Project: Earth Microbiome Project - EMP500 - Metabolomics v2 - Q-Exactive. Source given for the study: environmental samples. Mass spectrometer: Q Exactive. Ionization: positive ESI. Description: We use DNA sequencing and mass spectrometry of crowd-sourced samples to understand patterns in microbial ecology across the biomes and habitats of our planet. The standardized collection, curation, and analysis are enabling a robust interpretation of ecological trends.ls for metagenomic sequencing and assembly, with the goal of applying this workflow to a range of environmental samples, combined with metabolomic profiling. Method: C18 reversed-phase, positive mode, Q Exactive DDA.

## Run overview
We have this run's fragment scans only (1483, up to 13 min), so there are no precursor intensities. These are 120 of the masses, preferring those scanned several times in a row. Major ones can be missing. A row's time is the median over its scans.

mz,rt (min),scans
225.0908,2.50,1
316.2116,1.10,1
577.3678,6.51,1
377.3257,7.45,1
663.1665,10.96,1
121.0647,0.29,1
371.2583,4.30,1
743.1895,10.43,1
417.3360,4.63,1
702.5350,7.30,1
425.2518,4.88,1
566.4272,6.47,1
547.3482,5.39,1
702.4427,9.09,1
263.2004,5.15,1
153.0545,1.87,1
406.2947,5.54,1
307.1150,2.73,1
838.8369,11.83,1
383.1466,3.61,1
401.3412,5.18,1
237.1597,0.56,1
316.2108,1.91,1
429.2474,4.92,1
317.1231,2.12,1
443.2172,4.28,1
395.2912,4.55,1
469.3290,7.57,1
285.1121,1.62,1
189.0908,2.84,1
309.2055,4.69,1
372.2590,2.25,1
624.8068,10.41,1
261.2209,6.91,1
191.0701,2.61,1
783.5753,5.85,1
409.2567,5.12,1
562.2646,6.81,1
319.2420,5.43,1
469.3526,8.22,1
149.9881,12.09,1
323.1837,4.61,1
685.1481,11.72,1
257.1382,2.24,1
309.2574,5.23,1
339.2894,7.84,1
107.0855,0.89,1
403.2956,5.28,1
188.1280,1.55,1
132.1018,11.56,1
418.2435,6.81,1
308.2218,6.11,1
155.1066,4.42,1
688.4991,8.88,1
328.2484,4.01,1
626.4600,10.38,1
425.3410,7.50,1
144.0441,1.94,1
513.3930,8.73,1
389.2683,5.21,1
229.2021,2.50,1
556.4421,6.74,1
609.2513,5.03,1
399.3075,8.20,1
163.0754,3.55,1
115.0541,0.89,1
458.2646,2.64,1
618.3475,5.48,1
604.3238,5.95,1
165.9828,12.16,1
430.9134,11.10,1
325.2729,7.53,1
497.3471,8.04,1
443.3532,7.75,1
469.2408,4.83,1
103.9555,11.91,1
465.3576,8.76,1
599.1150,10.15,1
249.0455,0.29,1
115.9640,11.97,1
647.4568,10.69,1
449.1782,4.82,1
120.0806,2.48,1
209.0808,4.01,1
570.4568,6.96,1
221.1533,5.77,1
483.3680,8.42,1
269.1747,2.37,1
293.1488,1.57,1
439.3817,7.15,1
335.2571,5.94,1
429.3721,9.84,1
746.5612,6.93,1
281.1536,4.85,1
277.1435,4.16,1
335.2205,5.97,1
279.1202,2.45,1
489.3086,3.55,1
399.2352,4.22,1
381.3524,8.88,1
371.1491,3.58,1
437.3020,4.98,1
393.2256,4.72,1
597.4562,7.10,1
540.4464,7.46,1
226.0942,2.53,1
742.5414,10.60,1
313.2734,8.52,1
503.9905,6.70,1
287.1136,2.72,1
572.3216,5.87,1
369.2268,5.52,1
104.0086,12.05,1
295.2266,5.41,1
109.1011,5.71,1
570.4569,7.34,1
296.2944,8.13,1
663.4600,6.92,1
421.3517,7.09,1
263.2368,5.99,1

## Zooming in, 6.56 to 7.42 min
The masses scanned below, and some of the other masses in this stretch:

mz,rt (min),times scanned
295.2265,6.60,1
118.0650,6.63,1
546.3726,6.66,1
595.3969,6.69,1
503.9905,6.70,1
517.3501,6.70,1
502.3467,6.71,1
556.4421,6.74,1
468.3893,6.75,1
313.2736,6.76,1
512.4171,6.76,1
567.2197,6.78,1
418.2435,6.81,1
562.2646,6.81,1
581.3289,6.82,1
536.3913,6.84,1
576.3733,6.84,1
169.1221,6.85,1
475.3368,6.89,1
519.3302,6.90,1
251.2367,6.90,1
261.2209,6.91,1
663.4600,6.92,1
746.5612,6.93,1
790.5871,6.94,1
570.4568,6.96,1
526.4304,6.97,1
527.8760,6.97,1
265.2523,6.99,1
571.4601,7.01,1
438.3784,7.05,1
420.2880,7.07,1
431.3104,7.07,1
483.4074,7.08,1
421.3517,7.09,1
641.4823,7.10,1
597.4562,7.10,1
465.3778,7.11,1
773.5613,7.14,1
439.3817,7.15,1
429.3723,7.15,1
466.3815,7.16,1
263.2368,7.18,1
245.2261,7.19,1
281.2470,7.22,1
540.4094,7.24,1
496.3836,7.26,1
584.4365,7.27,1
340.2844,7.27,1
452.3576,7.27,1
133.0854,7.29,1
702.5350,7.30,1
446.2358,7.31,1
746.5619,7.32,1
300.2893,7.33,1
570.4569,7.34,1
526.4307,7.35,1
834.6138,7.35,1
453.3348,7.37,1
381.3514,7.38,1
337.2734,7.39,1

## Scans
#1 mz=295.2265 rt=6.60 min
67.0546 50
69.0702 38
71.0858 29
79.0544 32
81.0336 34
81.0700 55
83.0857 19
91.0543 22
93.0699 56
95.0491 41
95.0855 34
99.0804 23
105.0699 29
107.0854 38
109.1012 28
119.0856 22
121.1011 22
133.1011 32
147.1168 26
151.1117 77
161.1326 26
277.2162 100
Tentatively the lipid FA 18:3;O (C18H30O3, [M+H]+).
Peak assignments: 67.0546 C5H7+ | 69.0702 C5H9+ | 71.0858 C5H11+ | 79.0544 C6H7+ | 81.0336 C5H5O+ | 81.0700 C6H9+ | 83.0857 C6H11+ | 91.0543 C7H7+ | 93.0699 C7H9+ | 95.0491 C6H7O+ | 95.0855 C7H11+ | 99.0804 C6H11O+ | 105.0699 C8H9+ | 107.0854 C8H11+ | 109.1012 C8H13+ | 119.0856 C9H11+ | 121.1011 C9H13+ | 133.1011 C10H13+ | 147.1168 C11H15+ | 151.1117 C10H15O+ | 161.1326 C12H17+ | 277.2162 C18H29O2+

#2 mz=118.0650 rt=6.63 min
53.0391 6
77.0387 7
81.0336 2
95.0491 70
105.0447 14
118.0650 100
Ion formula probably C8H8N+.

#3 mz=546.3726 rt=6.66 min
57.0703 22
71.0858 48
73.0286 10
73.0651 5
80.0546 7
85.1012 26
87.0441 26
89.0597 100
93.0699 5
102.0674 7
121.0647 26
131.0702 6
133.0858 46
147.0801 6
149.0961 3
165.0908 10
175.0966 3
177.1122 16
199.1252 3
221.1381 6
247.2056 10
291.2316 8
By mass alone: 133.0858 C6H13O3+, 131.0702 C6H11O3+, 121.0647 C8H9O+, 89.0597 C4H9O2+, 87.0441 C4H7O2+, 85.1012 C6H13+, 73.0651 C4H9O+, 73.0286 C3H5O2+, 71.0858 C5H11+, 57.0703 C4H9+.

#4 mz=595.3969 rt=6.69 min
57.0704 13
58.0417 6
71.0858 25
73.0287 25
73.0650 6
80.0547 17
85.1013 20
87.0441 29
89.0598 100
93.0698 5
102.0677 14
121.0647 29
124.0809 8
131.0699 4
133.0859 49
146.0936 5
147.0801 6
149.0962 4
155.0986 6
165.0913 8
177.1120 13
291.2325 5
By mass alone: 165.0913 C10H13O2+, 133.0859 C6H13O3+, 121.0647 C8H9O+, 89.0598 C4H9O2+, 87.0441 C4H7O2+, 85.1013 C6H13+, 73.0650 C4H9O+, 73.0287 C3H5O2+, 71.0858 C5H11+. Tentative formulas, best first: C30H60O9P+ 0.31.

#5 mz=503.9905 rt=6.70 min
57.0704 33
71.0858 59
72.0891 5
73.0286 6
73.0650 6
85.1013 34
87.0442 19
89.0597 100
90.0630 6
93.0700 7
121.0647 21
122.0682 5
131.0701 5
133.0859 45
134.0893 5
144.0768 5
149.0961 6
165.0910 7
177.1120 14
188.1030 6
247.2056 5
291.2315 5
By mass alone: 165.0910 C10H13O2+, 149.0961 C10H13O+, 133.0859 C6H13O3+, 131.0701 C6H11O3+, 121.0647 C8H9O+, 93.0700 C7H9+, 89.0597 C4H9O2+, 87.0442 C4H7O2+, 85.1013 C6H13+, 73.0650 C4H9O+, 73.0286 C3H5O2+, 71.0858 C5H11+, 57.0704 C4H9+.

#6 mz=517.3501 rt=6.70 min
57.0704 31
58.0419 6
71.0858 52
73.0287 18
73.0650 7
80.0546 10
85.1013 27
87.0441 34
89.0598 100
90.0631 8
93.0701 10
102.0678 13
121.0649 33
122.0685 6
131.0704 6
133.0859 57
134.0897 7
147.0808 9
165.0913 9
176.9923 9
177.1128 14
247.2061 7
Ion formula probably C29H50NaO6+. This ion alone may not settle the call.
Peak assignments: 57.0704 C4H9+ | 71.0858 C5H11+ | 73.0287 C3H5O2+ | 73.0650 C4H9O+ | 85.1013 C6H13+ | 87.0441 C4H7O2+ | 93.0701 C7H9+ | 121.0649 C8H9O+ | 131.0704 C6H11O3+ | 147.0808 C10H11O+ | 165.0913 C10H13O2+ | 247.2061 C17H27O+

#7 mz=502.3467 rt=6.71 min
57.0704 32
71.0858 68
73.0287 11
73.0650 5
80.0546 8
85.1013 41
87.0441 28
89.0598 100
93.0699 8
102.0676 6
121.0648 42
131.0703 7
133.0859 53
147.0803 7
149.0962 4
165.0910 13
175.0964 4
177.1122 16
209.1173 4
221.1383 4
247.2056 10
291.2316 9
By mass alone: 165.0910 C10H13O2+, 133.0859 C6H13O3+, 131.0703 C6H11O3+, 121.0648 C8H9O+, 93.0699 C7H9+, 89.0598 C4H9O2+, 87.0441 C4H7O2+, 85.1013 C6H13+, 73.0287 C3H5O2+, 71.0858 C5H11+, 57.0704 C4H9+.

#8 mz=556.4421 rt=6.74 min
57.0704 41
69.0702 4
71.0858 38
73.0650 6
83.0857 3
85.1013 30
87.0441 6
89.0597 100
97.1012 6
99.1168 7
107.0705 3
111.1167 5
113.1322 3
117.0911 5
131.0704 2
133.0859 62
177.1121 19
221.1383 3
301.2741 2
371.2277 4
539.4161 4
[M+NH4]+ of C28H58O9; probably Octaethylene glycol monododecyl ether, CCCCCCCCCCCCOCCOCCOCCOCCOCCOCCOCCOCCO or a near isomer.
Peak assignments: 57.0704 C4H9+ | 71.0858 C5H11+ | 73.0650 C4H9O+ | 85.1013 C6H13+ | 87.0441 C4H7O2+ | 89.0597 C4H9O2+ | 97.1012 C7H13+ | 99.1168 C7H15+ | 111.1167 C8H15+ | 117.0911 C6H13O2+ | 133.0859 C6H13O3+ | 177.1121 C8H17O4+

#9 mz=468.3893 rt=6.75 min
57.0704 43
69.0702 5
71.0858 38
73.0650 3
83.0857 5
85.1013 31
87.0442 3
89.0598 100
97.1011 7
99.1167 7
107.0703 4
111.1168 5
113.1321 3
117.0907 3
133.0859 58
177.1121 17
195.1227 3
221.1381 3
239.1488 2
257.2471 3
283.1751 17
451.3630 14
[M+NH4]+ of C24H50O7; a weak lead is Hexaethylene glycol monododecyl ether, CCCCCCCCCCCCOCCOCCOCCOCCOCCOCCO or something close to it.
Peak assignments: 57.0704 C4H9+ | 69.0702 C5H9+ | 71.0858 C5H11+ | 83.0857 C6H11+ | 85.1013 C6H13+ | 97.1011 C7H13+ | 99.1167 C7H15+ | 111.1168 C8H15+ | 283.1751 C12H27O7+ | 451.3630 C24H51O7+

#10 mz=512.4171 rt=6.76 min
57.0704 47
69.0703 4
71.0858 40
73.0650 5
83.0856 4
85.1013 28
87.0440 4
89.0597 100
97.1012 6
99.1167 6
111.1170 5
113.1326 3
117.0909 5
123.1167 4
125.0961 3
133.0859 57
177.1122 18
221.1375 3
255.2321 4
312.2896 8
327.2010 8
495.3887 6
[M+NH4]+ of C26H54O8; a weak lead is Dodecylheptaglycol, CCCCCCCCCCCCOCCOCCOCCOCCOCCOCCOCCO or something close to it.
Peak assignments: 57.0704 C4H9+ | 71.0858 C5H11+ | 73.0650 C4H9O+ | 83.0856 C6H11+ | 85.1013 C6H13+ | 87.0440 C4H7O2+ | 89.0597 C4H9O2+ | 97.1012 C7H13+ | 99.1167 C7H15+ | 111.1170 C8H15+ | 117.0909 C6H13O2+ | 133.0859 C6H13O3+ | 177.1122 C8H17O4+ | 255.2321 C16H31O2+ | 327.2010 C14H31O8+ | 495.3887 C26H55O8+

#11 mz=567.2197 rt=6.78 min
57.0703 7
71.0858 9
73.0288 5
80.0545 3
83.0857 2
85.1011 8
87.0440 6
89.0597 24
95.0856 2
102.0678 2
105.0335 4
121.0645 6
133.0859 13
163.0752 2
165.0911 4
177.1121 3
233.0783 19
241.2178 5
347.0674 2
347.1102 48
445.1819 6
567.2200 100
C29H36NaO10+; most likely C29H36O10 as [M+Na]+. No structure assigned.
Peak assignments: 57.0703 C4H9+ | 71.0858 C5H11+ | 73.0288 C3H5O2+ | 83.0857 C6H11+ | 85.1011 C6H13+ | 87.0440 C4H7O2+ | 89.0597 C4H9O2+ | 95.0856 C7H11+ | 105.0335 C7H5O+ | 121.0645 C8H9O+ | 133.0859 C6H13O3+ | 163.0752 C10H11O2+ | 165.0911 C10H13O2+ | 177.1121 C8H17O4+ | 233.0783 C11H14NaO4+ | 347.1102 C16H20NaO7+ | 445.1819 C22H30NaO8+ | 567.2200 C29H36NaO10+ precursor
Candidates for C29H36O10 [M+Na]+, with the chance of each: 10-Deacetylbaccatin III, CC(=O)OC12COC1CC(O)C1(C)C(=O)C(O)C3=C(C)C(O)CC(O)(C(OC(=O)c4ccccc4)C21)C3(C)C, p=0.22 | C=C(C)C12OC3(C)OC1C1C(O)C(C)(O)C(O)C4(O)C(O)C(C)=CC4C1(O3)C(C)C2OC(=O)c1ccccc1, p=0.07 | something else, p=0.71

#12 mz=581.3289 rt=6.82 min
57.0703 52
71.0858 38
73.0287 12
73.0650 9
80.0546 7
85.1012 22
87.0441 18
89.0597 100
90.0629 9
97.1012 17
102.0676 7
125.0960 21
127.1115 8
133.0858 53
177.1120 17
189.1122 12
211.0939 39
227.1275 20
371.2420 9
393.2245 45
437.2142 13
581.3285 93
Ion formula probably C29H50NaO10+.
Peak assignments: 57.0703 C4H9+ | 71.0858 C5H11+ | 73.0287 C3H5O2+ | 73.0650 C4H9O+ | 85.1012 C6H13+ | 87.0441 C4H7O2+ | 89.0597 C4H9O2+ | 97.1012 C7H13+ | 125.0960 C8H13O+ | 127.1115 C8H15O+ | 133.0858 C6H13O3+ | 177.1120 C8H17O4+ | 189.1122 C9H17O4+ | 211.0939 C9H16NaO4+ | 227.1275 C12H19O4+ | 371.2420 C20H35O6+ | 393.2245 C20H34NaO6+ | 437.2142 C21H34NaO8+ | 581.3285 C29H50NaO10+ precursor

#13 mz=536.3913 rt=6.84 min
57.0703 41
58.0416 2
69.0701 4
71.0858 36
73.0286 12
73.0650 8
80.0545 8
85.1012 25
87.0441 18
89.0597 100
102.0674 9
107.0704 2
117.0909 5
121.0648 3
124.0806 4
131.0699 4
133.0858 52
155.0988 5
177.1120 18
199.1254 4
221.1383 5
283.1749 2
By mass alone: 133.0858 C6H13O3+, 117.0909 C6H13O2+, 89.0597 C4H9O2+, 87.0441 C4H7O2+, 85.1012 C6H13+, 73.0650 C4H9O+, 73.0286 C3H5O2+, 71.0858 C5H11+, 57.0703 C4H9+.

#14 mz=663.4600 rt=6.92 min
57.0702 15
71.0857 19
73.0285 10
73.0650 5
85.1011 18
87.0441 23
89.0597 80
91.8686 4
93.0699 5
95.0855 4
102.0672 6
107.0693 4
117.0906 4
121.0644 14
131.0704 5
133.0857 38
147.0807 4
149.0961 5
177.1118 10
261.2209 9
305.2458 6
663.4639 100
By mass alone: 149.0961 C10H13O+, 133.0857 C6H13O3+, 131.0704 C6H11O3+, 121.0644 C8H9O+, 93.0699 C7H9+, 89.0597 C4H9O2+, 87.0441 C4H7O2+, 85.1011 C6H13+, 73.0650 C4H9O+, 73.0285 C3H5O2+, 71.0857 C5H11+, 57.0702 C4H9+.

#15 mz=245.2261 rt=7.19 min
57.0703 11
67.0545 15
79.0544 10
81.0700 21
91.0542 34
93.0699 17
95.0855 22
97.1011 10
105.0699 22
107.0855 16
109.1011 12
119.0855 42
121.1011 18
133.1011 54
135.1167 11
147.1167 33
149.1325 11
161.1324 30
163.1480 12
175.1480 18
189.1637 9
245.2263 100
The ion is C18H29+.
Peak assignments: 57.0703 C4H9+ | 67.0545 C5H7+ | 79.0544 C6H7+ | 81.0700 C6H9+ | 91.0542 C7H7+ | 93.0699 C7H9+ | 95.0855 C7H11+ | 97.1011 C7H13+ | 105.0699 C8H9+ | 107.0855 C8H11+ | 109.1011 C8H13+ | 119.0855 C9H11+ | 121.1011 C9H13+ | 133.1011 C10H13+ | 135.1167 C10H15+ | 147.1167 C11H15+ | 149.1325 C11H17+ | 161.1324 C12H17+ | 163.1480 C12H19+ | 175.1480 C13H19+ | 189.1637 C14H21+ | 245.2263 C18H29+ precursor

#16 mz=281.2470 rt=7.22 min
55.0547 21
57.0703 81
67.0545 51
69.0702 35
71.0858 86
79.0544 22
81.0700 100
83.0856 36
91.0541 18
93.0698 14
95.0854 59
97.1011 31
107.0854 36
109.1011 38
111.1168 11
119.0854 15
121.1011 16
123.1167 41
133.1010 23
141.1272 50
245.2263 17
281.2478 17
The ion is C18H33O2+.
Peak assignments: 55.0547 C4H7+ | 57.0703 C4H9+ | 67.0545 C5H7+ | 69.0702 C5H9+ | 71.0858 C5H11+ | 79.0544 C6H7+ | 81.0700 C6H9+ | 83.0856 C6H11+ | 91.0541 C7H7+ | 93.0698 C7H9+ | 95.0854 C7H11+ | 97.1011 C7H13+ | 107.0854 C8H11+ | 109.1011 C8H13+ | 111.1168 C8H15+ | 119.0854 C9H11+ | 121.1011 C9H13+ | 123.1167 C9H15+ | 133.1010 C10H13+ | 141.1272 C9H17O+ | 245.2263 C18H29+ | 281.2478 C18H33O2+ precursor

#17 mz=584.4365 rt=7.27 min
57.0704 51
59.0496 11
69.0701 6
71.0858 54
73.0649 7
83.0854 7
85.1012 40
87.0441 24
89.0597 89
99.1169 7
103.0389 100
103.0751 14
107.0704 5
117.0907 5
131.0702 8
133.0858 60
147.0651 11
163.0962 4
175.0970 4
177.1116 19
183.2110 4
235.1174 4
C29H62NO10+; most likely C29H58O10 as [M+NH4]+. No structure assigned.
Peak assignments: 57.0704 C4H9+ | 59.0496 C3H7O+ | 69.0701 C5H9+ | 71.0858 C5H11+ | 73.0649 C4H9O+ | 83.0854 C6H11+ | 85.1012 C6H13+ | 87.0441 C4H7O2+ | 89.0597 C4H9O2+ | 99.1169 C7H15+ | 103.0389 C4H7O3+ | 103.0751 C5H11O2+ | 107.0704 C4H11O3+ | 117.0907 C6H13O2+ | 131.0702 C6H11O3+ | 133.0858 C6H13O3+ | 147.0651 C6H11O4+ | 175.0970 C8H15O4+ | 177.1116 C8H17O4+ | 183.2110 C13H27+ | 235.1174 C10H19O6+
Candidates for C29H58O10 [M+NH4]+, with the chance of each: CCCCCCCCCCCCCOCCOCCOCCOCCOCCOCCOCCOCC(=O)O, p=0.50 | something else, p=0.50

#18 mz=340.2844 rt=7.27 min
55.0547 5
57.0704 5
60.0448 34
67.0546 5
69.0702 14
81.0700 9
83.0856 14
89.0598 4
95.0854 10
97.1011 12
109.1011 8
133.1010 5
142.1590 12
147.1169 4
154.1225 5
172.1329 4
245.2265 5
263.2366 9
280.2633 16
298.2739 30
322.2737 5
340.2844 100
The ion is C20H38NO3+.
Peak assignments: 55.0547 C4H7+ | 57.0704 C4H9+ | 60.0448 C2H6NO+ | 67.0546 C5H7+ | 69.0702 C5H9+ | 81.0700 C6H9+ | 83.0856 C6H11+ | 95.0854 C7H11+ | 97.1011 C7H13+ | 109.1011 C8H13+ | 133.1010 C10H13+ | 142.1590 C9H20N+ | 147.1169 C11H15+ | 154.1225 C9H16NO+ | 172.1329 C9H18NO2+ | 245.2265 C18H29+ | 263.2366 C18H31O+ | 280.2633 C18H34NO+ | 298.2739 C18H36NO2+ | 322.2737 C20H36NO2+ | 340.2844 C20H38NO3+ precursor

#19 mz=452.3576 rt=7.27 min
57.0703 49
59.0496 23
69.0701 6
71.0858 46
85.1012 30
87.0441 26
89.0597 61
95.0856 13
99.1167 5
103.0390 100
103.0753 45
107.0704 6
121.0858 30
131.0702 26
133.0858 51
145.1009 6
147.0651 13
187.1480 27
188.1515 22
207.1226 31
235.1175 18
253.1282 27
C23H50NO7+; most likely C23H46O7 as [M+NH4]+. No structure assigned.
Peak assignments: 57.0703 C4H9+ | 59.0496 C3H7O+ | 69.0701 C5H9+ | 71.0858 C5H11+ | 85.1012 C6H13+ | 87.0441 C4H7O2+ | 89.0597 C4H9O2+ | 95.0856 C7H11+ | 99.1167 C7H15+ | 103.0390 C4H7O3+ | 103.0753 C5H11O2+ | 107.0704 C4H11O3+ | 121.0858 C5H13O3+ | 131.0702 C6H11O3+ | 133.0858 C6H13O3+ | 145.1009 C11H13+ | 147.0651 C6H11O4+ | 187.1480 C14H19+ | 207.1226 C9H19O5+ | 235.1175 C10H19O6+ | 253.1282 C10H21O7+

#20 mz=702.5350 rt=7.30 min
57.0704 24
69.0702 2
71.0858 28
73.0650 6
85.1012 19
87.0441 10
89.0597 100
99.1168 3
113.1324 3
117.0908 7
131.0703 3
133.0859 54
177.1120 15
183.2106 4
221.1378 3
C35H76NO12+; most likely C35H72O12 as [M+NH4]+. No structure assigned. Class: Organooxygen compounds.
Peak assignments: 57.0704 C4H9+ | 71.0858 C5H11+ | 73.0650 C4H9O+ | 85.1012 C6H13+ | 87.0441 C4H7O2+ | 89.0597 C4H9O2+ | 117.0908 C6H13O2+ | 133.0859 C6H13O3+ | 177.1120 C8H17O4+

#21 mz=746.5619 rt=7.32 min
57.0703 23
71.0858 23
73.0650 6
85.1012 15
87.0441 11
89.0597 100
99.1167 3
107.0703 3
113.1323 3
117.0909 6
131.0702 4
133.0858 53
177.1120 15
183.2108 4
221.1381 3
C37H80NO13+; most likely C37H76O13 as [M+NH4]+. No structure assigned.
Peak assignments: 57.0703 C4H9+ | 71.0858 C5H11+ | 73.0650 C4H9O+ | 85.1012 C6H13+ | 87.0441 C4H7O2+ | 89.0597 C4H9O2+ | 117.0909 C6H13O2+ | 133.0858 C6H13O3+ | 177.1120 C8H17O4+

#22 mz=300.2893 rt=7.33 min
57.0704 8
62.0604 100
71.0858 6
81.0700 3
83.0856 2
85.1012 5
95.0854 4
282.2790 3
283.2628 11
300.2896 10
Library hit: Palmitoylethanolamide; C18H37NO2; [M+H]+; CCCCCCCCCCCCCCCC(=O)NCCO. Lipid shorthand: NAE 16:0. Branching and double-bond position are not determined by this spectrum.
Peak assignments: 57.0704 C4H9+ | 62.0604 C2H8NO+ | 71.0858 C5H11+ | 81.0700 C6H9+ | 83.0856 C6H11+ | 85.1012 C6H13+ | 95.0854 C7H11+ | 282.2790 C18H36NO+ | 283.2628 C18H35O2+ | 300.2896 C18H38NO2+ precursor

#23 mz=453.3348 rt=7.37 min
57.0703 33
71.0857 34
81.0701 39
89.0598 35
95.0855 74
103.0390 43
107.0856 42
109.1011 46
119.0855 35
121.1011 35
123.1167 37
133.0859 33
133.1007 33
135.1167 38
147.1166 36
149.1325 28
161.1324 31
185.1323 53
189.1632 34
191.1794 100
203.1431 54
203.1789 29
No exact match. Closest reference: Ursolic acid, CC1CCC2(C(=O)O)CCC3(C)C(=CCC4C5(C)CCC(O)C(C)(C)C5CCC43C)C2C1C ([M+H-H2O]+ 439.3571), shifted by +13.9793 (+O -H2). That gives C30H45O3+. Treat the relationship as a lead only.
Peak assignments: 57.0703 C4H9+ | 81.0701 C6H9+ | 95.0855 C7H11+ | 107.0856 C8H11+ | 109.1011 C8H13+ | 119.0855 C9H11+ | 121.1011 C9H13+ | 123.1167 C9H15+ | 133.1007 C10H13+ | 135.1167 C10H15+ | 147.1166 C11H15+ | 149.1325 C11H17+ | 161.1324 C12H17+ | 189.1632 C14H21+ | 191.1794 C14H23+ | 203.1431 C14H19O+ | 203.1789 C15H23+

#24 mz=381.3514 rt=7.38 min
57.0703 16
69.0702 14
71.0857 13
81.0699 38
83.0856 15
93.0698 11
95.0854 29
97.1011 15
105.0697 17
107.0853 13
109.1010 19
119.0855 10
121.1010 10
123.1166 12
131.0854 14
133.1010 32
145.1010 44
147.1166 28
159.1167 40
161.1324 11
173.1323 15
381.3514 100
The ion is C28H45+. Class: Steroids and steroid derivatives.
Peak assignments: 57.0703 C4H9+ | 69.0702 C5H9+ | 71.0857 C5H11+ | 81.0699 C6H9+ | 83.0856 C6H11+ | 93.0698 C7H9+ | 95.0854 C7H11+ | 97.1011 C7H13+ | 105.0697 C8H9+ | 107.0853 C8H11+ | 109.1010 C8H13+ | 119.0855 C9H11+ | 121.1010 C9H13+ | 123.1166 C9H15+ | 131.0854 C10H11+ | 133.1010 C10H13+ | 145.1010 C11H13+ | 147.1166 C11H15+ | 159.1167 C12H15+ | 161.1324 C12H17+ | 173.1323 C13H17+ | 381.3514 C28H45+ precursor

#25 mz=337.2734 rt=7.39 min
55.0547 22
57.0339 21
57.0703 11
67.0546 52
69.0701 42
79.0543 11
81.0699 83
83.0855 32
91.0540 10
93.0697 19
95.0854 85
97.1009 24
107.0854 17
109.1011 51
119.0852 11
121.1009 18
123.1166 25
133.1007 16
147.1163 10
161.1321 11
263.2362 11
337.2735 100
The ion is C21H37O3+.
Peak assignments: 55.0547 C4H7+ | 57.0339 C3H5O+ | 57.0703 C4H9+ | 67.0546 C5H7+ | 69.0701 C5H9+ | 79.0543 C6H7+ | 81.0699 C6H9+ | 83.0855 C6H11+ | 91.0540 C7H7+ | 93.0697 C7H9+ | 95.0854 C7H11+ | 97.1009 C7H13+ | 107.0854 C8H11+ | 109.1011 C8H13+ | 119.0852 C9H11+ | 121.1009 C9H13+ | 123.1166 C9H15+ | 133.1007 C10H13+ | 147.1163 C11H15+ | 161.1321 C12H17+ | 263.2362 C18H31O+ | 337.2735 C21H37O3+ precursor

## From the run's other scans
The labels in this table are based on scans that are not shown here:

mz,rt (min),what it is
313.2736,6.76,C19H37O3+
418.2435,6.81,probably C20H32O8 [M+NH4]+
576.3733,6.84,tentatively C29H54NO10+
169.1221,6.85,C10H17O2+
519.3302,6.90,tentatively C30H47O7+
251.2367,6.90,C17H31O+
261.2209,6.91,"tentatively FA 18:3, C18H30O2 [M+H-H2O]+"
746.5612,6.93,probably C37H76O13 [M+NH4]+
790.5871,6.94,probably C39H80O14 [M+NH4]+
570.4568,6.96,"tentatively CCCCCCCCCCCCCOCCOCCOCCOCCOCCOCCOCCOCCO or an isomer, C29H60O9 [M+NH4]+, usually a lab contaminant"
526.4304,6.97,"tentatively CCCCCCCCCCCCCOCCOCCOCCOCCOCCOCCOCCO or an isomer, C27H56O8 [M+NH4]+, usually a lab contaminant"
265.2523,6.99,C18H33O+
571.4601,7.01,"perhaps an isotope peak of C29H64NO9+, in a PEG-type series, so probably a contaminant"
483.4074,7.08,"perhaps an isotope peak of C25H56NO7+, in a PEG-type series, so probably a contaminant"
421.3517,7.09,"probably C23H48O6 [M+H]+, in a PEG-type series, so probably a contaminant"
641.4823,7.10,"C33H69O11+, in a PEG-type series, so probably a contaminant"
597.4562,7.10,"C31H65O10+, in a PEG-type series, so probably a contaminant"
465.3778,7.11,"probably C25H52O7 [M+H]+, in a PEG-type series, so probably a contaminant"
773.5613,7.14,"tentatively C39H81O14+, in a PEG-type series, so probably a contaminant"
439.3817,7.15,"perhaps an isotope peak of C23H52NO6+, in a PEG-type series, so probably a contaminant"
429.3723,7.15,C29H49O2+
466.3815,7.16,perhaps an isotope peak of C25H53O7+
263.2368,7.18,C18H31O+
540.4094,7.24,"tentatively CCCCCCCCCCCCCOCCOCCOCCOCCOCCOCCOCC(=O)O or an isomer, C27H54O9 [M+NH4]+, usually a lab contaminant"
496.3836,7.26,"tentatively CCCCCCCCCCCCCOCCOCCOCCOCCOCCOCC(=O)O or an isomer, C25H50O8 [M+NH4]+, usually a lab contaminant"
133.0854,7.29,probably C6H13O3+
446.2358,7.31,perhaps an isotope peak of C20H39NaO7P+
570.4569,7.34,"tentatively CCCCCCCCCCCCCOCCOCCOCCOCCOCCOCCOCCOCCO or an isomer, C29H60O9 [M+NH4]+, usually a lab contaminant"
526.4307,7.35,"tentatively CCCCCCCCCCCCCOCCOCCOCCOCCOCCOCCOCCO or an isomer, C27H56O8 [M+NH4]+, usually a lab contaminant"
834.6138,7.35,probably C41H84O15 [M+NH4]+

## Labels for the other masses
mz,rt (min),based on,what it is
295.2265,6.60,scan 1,"tentatively FA 18:3;O, C18H30O3 [M+H]+"
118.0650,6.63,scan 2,tentatively C8H8N+
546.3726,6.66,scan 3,unknown
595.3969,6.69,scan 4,unknown
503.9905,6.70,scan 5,unknown
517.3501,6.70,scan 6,tentatively C29H50NaO6+
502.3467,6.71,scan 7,unknown
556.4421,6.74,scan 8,"likely Octaethylene glycol monododecyl ether or an isomer, C28H58O9 [M+NH4]+, usually a lab contaminant"
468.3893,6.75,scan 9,"tentatively Hexaethylene glycol monododecyl ether or an isomer, C24H50O7 [M+NH4]+, usually a lab contaminant"
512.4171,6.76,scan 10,"tentatively Dodecylheptaglycol or an isomer, C26H54O8 [M+NH4]+, usually a lab contaminant"
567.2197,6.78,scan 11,probably C29H36O10 [M+Na]+
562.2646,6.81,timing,probably [M+NH4]+ of the molecule that gives 567.2197 (C29H36O10)
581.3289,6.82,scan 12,tentatively C29H50NaO10+
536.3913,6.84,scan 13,unknown
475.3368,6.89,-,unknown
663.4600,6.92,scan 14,unknown
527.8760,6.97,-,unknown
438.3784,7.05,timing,"probably [M+NH4]+ of the molecule that gives 421.3517 (C23H48O6), in a PEG-type series, so probably a contaminant"
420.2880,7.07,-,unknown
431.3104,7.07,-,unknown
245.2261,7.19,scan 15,C18H29+
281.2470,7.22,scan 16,C18H33O2+
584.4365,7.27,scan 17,probably C29H58O10 [M+NH4]+
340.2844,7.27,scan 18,C20H38NO3+
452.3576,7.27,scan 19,probably C23H46O7 [M+NH4]+
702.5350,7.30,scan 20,probably C35H72O12 [M+NH4]+
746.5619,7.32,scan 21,probably C37H76O13 [M+NH4]+
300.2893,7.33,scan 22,"putatively Palmitoylethanolamide or an isomer, C18H37NO2 [M+H]+"
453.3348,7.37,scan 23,C30H45O3+
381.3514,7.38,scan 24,C28H45+
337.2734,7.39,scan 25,C21H37O3+

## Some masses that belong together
- At 6.78 min, 2 masses probably come from one molecule, C29H36O10: 567.2197 [M+Na]+ and 562.2646 [M+NH4]+.
- At 7.09 min, 2 masses probably come from one molecule, C23H48O6, in a PEG-type series, so probably a contaminant: 421.3517 [M+H]+ and 438.3784 [M+NH4]+.